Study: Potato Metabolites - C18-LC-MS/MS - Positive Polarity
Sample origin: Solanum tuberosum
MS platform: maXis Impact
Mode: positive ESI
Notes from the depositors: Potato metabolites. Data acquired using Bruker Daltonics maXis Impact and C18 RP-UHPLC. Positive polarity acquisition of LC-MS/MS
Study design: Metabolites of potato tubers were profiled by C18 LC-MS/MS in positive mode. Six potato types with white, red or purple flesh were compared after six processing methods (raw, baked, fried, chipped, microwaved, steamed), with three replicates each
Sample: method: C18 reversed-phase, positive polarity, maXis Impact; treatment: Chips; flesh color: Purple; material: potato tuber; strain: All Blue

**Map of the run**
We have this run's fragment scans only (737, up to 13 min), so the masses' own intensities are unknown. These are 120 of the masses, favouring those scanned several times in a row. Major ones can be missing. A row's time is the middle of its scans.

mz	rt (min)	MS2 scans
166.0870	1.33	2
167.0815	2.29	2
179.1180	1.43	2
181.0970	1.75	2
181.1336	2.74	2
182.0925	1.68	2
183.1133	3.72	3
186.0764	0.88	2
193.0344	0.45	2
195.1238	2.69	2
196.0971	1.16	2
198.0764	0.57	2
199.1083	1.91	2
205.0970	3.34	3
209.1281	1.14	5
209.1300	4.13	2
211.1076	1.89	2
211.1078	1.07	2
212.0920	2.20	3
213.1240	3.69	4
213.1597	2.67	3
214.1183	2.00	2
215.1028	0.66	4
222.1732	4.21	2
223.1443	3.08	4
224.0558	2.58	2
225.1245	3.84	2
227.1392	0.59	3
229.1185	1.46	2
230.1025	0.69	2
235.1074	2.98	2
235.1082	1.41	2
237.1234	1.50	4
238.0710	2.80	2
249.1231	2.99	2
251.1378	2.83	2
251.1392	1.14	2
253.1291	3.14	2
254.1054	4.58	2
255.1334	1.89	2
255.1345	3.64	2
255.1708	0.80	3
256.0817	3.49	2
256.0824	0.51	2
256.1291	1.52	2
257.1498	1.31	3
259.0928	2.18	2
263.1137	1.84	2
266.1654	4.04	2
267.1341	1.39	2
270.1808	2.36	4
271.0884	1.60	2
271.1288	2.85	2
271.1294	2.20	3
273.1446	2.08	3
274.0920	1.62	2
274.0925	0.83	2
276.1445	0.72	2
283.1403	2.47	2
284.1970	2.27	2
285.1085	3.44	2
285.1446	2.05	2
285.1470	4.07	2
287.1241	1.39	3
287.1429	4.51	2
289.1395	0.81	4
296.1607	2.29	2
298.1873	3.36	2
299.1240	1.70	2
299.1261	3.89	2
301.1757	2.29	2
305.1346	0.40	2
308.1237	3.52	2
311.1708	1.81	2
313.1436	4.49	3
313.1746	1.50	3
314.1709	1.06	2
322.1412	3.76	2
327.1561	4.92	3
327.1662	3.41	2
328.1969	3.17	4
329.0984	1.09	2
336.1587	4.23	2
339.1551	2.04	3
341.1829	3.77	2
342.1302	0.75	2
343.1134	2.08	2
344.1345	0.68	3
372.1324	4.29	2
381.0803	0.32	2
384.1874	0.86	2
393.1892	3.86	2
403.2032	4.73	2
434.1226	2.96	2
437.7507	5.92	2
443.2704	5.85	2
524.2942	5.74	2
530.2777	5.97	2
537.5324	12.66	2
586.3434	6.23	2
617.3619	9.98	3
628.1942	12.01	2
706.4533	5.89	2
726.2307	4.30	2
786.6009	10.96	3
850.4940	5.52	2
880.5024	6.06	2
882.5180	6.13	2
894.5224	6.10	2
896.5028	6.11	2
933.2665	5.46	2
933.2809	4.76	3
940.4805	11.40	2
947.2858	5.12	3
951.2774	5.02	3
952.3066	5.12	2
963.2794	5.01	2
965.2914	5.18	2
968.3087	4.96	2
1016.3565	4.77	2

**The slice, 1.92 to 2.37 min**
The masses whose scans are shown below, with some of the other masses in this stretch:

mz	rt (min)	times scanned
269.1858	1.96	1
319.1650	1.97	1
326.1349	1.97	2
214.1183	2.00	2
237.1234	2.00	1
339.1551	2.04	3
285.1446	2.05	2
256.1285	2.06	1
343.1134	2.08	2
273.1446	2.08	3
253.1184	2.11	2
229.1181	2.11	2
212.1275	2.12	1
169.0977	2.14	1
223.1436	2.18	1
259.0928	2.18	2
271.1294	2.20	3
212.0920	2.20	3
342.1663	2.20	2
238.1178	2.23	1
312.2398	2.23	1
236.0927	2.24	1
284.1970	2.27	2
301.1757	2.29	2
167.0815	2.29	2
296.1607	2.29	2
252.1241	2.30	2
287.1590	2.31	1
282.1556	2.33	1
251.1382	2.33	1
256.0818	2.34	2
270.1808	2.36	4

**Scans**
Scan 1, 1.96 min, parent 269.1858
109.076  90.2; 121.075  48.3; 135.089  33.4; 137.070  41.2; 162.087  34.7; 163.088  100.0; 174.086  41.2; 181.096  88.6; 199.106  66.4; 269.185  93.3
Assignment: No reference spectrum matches. Ranked ion formulas (unconfirmed): C14H25N2O3+, score 0.19. Fragments with one fitting formula: 109.076 C6H9N2+.

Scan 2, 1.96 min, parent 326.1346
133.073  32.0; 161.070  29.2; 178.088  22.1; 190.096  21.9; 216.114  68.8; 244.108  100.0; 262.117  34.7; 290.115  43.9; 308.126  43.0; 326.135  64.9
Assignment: Ion C14H20N3O6+, likely [M+H]+ of C14H19N3O6; structure open.

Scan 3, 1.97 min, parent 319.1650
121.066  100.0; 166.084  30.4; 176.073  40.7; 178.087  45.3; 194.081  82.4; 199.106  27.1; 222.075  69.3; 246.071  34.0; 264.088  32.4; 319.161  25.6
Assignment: Ion formula probably C17H23N2O4+.

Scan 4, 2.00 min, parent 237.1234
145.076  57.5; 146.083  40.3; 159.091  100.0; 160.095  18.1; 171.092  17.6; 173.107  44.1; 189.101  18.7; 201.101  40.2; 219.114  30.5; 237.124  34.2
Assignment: The ion is C12H17N2O3+.

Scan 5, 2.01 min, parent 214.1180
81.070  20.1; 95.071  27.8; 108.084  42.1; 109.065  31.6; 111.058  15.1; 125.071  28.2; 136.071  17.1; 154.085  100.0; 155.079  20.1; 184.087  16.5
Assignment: Ion formula probably C9H16N3O3+.

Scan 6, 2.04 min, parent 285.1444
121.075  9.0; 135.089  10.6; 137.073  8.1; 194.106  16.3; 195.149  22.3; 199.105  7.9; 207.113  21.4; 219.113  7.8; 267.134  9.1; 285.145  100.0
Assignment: Ion formula probably C13H21N2O5+.

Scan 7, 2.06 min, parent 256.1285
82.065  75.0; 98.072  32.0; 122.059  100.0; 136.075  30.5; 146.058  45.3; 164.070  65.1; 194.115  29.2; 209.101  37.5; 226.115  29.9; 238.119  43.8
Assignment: Ion formula probably C11H18N3O4+.

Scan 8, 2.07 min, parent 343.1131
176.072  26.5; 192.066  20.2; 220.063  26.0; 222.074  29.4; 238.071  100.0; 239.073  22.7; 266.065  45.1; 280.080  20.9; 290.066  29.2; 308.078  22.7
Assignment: The ion is C14H19N2O8+.

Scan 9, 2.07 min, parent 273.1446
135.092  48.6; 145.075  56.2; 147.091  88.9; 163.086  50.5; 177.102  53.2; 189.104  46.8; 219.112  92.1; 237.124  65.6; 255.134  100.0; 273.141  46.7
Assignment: Ion C12H21N2O5+, likely [M+H]+ of C12H20N2O5; structure open. Class: Diazines.
Ranked candidates for C12H20N2O5 [M+H]+: 4-[5-(3,4-dihydroxybutyl)pyrazin-2-yl]butane-1,2,3-triol, OCC(O)CCc1cnc(CC(O)C(O)CO)cn1: 0.18; other: 0.82

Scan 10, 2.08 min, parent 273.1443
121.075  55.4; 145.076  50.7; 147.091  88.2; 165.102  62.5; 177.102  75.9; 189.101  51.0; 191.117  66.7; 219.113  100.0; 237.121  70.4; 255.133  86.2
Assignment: Ion C12H21N2O5+, likely [M+H]+ of C12H20N2O5; structure open. Class: Diazines.
Ranked candidates for C12H20N2O5 [M+H]+: 4-[5-(3,4-dihydroxybutyl)pyrazin-2-yl]butane-1,2,3-triol, OCC(O)CCc1cnc(CC(O)C(O)CO)cn1: 0.18; other: 0.82

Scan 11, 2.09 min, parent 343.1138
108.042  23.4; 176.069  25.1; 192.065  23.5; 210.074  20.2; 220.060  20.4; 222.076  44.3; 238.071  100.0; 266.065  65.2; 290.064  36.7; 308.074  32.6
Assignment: The ion is C14H19N2O8+.

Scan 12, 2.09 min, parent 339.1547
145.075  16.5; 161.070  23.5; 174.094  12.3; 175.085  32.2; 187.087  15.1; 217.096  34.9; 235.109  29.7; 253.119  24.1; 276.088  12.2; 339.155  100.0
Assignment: Ion formula probably C16H23N2O6+. This scan alone may not settle the call.

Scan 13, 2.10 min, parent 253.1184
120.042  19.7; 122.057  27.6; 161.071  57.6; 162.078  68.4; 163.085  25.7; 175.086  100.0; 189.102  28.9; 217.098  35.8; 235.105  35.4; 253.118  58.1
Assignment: The ion is C12H17N2O4+.

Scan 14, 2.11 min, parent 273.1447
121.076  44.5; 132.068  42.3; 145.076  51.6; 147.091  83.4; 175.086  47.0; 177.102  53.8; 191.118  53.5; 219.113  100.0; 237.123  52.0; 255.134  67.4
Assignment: Ion C12H21N2O5+, likely [M+H]+ of C12H20N2O5; structure open. Class: Diazines.
Ranked candidates for C12H20N2O5 [M+H]+: 4-[5-(3,4-dihydroxybutyl)pyrazin-2-yl]butane-1,2,3-triol, OCC(O)CCc1cnc(CC(O)C(O)CO)cn1: 0.18; other: 0.82

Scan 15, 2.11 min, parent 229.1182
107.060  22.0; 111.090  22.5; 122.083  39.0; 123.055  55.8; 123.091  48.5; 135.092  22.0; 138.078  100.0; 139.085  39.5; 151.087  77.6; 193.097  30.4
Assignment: Ion C10H17N2O4+, likely [M+H]+ of C10H16N2O4; structure open. Class: Diazines.
Ranked candidates for C10H16N2O4 [M+H]+: 1-(5-ethylpyrazin-2-yl)butane-1,2,3,4-tetrol, CCc1cnc(C(O)C(O)C(O)CO)cn1: 0.18; 1-(6-ethylpyrazin-2-yl)butane-1,2,3,4-tetrol, CCc1cncc(C(O)C(O)C(O)CO)n1: 0.14; 1-(5,6-dimethylpyrazin-2-yl)butane-1,2,3,4-tetrol, Cc1ncc(C(O)C(O)C(O)CO)nc1C: 0.04; other: 0.64

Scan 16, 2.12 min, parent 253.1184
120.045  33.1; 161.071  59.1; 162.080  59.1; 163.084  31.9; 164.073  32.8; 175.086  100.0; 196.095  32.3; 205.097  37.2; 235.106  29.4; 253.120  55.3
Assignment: Ion formula probably C12H17N2O4+.

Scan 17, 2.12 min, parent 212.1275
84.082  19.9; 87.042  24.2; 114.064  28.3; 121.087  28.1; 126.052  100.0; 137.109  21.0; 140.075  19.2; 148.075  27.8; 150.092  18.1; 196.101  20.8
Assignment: Ion C11H18NO3+, likely [M+H]+ of C11H17NO3; structure open. Some main peaks are unassigned, so the spectrum may be mixed.

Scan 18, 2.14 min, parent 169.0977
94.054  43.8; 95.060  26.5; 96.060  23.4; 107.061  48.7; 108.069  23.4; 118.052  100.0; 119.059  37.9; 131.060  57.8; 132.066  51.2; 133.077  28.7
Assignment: Ion C8H13N2O2+, likely [M+H]+ of C8H12N2O2; structure open. Class: Diazines.

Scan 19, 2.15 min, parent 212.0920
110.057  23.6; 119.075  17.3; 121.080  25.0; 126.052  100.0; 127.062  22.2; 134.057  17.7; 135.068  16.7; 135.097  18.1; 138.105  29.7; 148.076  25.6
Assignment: Ion formula probably C10H14NO4+. Some main peaks are unassigned, so the spectrum may be mixed.

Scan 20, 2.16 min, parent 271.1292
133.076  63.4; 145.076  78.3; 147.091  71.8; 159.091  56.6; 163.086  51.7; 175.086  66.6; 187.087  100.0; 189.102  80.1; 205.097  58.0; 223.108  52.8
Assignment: Tentatively OCC(O)C=Cc1cnc(CC(O)C(O)CO)cn1 or a related isomer (C12H18N2O5, [M+H]+).
Ranked candidates: OCC(O)C=Cc1cnc(CC(O)C(O)CO)cn1 as [M+H]+: 0.34; 4-[6-(2,3,4-trihydroxybutyl)pyrazin-2-yl]butane-1,2,3-triol, OCC(O)C(O)Cc1cncc(CC(O)C(O)CO)n1 as [M+H-H2O]+: 0.06; other: 0.60

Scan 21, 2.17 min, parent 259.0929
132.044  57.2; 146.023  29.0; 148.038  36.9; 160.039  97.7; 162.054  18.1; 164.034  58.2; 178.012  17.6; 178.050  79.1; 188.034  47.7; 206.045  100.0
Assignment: The ion is C10H15N2O6+.

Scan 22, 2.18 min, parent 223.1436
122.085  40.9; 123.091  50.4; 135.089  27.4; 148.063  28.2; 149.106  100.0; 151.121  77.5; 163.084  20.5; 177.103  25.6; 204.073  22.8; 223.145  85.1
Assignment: Ion formula probably C12H19N2O2+. Some main peaks are unassigned, so the spectrum may be mixed.

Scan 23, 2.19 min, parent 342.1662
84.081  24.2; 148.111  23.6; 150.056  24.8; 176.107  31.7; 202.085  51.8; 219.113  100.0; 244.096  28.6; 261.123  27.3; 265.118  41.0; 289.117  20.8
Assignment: Ion formula probably C15H24N3O6+.

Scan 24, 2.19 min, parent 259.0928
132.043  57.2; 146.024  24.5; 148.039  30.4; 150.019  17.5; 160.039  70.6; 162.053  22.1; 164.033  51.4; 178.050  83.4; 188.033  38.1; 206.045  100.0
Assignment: The ion is C10H15N2O6+.

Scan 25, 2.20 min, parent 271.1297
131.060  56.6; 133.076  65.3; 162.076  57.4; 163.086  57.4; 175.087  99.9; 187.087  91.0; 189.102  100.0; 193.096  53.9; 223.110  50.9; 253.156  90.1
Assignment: Ion C12H19N2O5+, likely [M+H]+ of C12H18N2O5; structure open.
Ranked candidates: OCC(O)C=Cc1cnc(CC(O)C(O)CO)cn1 as [M+H]+: 0.33; 4-[6-(2,3,4-trihydroxybutyl)pyrazin-2-yl]butane-1,2,3-triol, OCC(O)C(O)Cc1cncc(CC(O)C(O)CO)n1 as [M+H-H2O]+: 0.06; other: 0.61

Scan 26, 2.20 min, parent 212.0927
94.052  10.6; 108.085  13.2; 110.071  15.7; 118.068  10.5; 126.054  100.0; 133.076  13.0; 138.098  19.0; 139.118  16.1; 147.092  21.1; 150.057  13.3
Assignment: Ion formula probably C10H14NO4+. This scan alone may not settle the call. Some main peaks are unassigned, so the spectrum may be mixed.

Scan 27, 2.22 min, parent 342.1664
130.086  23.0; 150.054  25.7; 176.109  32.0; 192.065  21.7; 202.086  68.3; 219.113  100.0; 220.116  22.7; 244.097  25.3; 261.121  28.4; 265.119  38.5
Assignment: Ion formula probably C15H24N3O6+.

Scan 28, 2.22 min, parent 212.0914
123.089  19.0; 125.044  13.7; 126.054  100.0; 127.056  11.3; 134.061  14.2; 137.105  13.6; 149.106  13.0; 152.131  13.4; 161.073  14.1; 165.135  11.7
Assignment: Ion C10H14NO4+, likely [M+H]+ of C10H13NO4; structure open.

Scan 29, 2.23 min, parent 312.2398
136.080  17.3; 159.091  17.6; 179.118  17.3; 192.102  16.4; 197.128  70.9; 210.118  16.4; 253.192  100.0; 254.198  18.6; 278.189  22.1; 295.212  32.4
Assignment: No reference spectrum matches. No formula scored well. Precursor loses NH3 to 295.212.

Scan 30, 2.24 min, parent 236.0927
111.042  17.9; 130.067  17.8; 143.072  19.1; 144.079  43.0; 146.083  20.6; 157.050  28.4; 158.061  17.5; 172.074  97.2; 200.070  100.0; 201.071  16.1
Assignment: Ion C12H14NO4+, likely [M+H]+ of C12H13NO4; structure open.

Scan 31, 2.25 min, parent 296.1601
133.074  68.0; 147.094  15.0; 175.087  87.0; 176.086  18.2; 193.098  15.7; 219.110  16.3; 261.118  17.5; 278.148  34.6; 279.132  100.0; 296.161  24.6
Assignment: Ion C14H22N3O4+, likely [M+H]+ of C14H21N3O4; structure open.

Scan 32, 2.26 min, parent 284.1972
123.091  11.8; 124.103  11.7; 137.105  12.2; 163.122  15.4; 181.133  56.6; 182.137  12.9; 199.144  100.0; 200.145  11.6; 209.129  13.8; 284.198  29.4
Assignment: Ion formula probably C14H26N3O3+. This scan alone may not settle the call.

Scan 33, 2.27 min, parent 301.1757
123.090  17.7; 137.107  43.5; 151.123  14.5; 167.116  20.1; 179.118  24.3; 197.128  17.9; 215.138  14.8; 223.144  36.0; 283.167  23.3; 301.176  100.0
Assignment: Level 4: C14H24N2O5 | [M+H]+.

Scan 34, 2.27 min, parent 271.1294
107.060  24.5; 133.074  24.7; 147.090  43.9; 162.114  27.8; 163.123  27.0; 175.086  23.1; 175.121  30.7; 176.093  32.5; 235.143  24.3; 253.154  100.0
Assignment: Ion C12H19N2O5+, likely [M+H]+ of C12H18N2O5; structure open.

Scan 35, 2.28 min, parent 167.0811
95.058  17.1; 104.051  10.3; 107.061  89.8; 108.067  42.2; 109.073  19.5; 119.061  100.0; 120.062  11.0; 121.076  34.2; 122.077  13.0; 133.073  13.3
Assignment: Ion formula probably C8H11N2O2+. The call may need more than this one scan.
Ranked candidates for C8H10N2O2 [M+H]+: [(7S)-7,8-dihydro-5H-pyrano[3,4-b]pyrazin-7-yl]methanol, OCC1Cc2nccnc2CO1: 0.16; 5,7,8,9-tetrahydrooxepino[3,4-b]pyrazin-8-ol, OC1COCc2nccnc2C1: 0.13; other: 0.71

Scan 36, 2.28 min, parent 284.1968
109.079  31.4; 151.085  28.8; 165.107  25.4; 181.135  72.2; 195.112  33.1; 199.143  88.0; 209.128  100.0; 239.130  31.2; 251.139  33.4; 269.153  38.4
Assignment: The ion is C14H26N3O3+. This scan alone may not settle the call. Some main peaks are unassigned, so the spectrum may be mixed.

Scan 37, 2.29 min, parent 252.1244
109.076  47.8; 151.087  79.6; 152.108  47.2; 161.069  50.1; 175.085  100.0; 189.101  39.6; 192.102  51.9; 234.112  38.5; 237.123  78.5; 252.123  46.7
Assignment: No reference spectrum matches. No formula scored well. Precursor loses H2O to 234.112, C2H4O2 to 192.102. Fragments with one fitting formula: 152.108 C9H14NO+, 109.076 C6H9N2+.

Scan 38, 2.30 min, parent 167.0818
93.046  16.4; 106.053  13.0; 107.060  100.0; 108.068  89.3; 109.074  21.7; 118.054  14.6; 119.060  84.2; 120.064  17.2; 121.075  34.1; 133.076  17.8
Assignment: Ion C8H11N2O2+, likely [M+H]+ of C8H10N2O2; structure open.
Ranked candidates for C8H10N2O2 [M+H]+: [(7S)-7,8-dihydro-5H-pyrano[3,4-b]pyrazin-7-yl]methanol, OCC1Cc2nccnc2CO1: 0.25; 5,7,8,9-tetrahydrooxepino[3,4-b]pyrazin-8-ol, OC1COCc2nccnc2C1: 0.21; other: 0.54

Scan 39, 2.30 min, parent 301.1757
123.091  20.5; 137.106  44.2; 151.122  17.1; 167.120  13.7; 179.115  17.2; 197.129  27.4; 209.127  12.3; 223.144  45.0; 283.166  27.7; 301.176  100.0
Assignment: C14H25N2O5+ fits the precursor's mass; [M+H]+ of C14H24N2O5. Structure not assigned.

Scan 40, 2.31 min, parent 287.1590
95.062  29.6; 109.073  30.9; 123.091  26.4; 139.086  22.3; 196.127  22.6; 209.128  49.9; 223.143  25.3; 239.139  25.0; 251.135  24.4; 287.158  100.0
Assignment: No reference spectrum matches. No formula scored well. Precursor loses CH2O2 + H2O to 223.143.

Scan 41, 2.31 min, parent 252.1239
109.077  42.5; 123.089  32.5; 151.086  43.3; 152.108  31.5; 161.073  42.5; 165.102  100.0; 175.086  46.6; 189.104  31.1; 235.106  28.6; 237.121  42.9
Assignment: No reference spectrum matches. No formula scored well. Fragments with one fitting formula: 109.077 C6H9N2+.

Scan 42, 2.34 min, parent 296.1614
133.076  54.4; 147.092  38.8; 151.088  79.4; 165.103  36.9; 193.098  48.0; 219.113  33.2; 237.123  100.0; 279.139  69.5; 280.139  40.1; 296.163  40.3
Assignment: Ion formula probably C14H22N3O4+.

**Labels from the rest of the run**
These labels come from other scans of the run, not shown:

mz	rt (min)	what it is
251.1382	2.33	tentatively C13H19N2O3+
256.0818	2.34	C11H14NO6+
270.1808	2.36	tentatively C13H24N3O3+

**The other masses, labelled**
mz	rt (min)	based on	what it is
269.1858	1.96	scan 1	no label
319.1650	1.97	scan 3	tentatively C17H23N2O4+
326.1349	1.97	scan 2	probably C14H19N3O6 [M+H]+
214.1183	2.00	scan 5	tentatively C9H16N3O3+
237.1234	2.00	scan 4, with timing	probably [M+H-2H2O]+ of the molecule that gives 273.1446 (C12H20N2O5)
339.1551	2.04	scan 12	tentatively C16H23N2O6+
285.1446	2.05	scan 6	tentatively C13H21N2O5+
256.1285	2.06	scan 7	tentatively C11H18N3O4+
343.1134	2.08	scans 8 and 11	C14H19N2O8+
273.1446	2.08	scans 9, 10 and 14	probably C12H20N2O5 [M+H]+
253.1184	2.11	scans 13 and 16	C12H17N2O4+
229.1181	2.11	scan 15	probably C10H16N2O4 [M+H]+
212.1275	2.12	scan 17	probably C11H17NO3 [M+H]+ (the spectrum may be mixed)
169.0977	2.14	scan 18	probably C8H12N2O2 [M+H]+
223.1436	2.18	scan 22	tentatively C12H19N2O2+ (the spectrum may be mixed)
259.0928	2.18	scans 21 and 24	C10H15N2O6+
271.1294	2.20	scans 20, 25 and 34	tentatively OCC(O)C=Cc1cnc(CC(O)C(O)CO)cn1 or an isomer, C12H18N2O5 [M+H]+
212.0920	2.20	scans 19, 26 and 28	probably C10H13NO4 [M+H]+
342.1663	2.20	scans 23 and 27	tentatively C15H24N3O6+
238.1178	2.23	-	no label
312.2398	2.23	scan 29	no label
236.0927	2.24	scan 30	probably C12H13NO4 [M+H]+
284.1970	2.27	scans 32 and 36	tentatively C14H26N3O3+
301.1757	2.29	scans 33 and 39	probably C14H24N2O5 [M+H]+
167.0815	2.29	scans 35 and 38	probably C8H10N2O2 [M+H]+
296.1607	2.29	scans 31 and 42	probably C14H21N3O4 [M+H]+
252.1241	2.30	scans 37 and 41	no label
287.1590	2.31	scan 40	no label
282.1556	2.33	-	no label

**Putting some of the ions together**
- At 2.08 min, 2 masses probably come from one molecule, C12H20N2O5: 273.1446 [M+H]+ and 237.1234 [M+H-2H2O]+.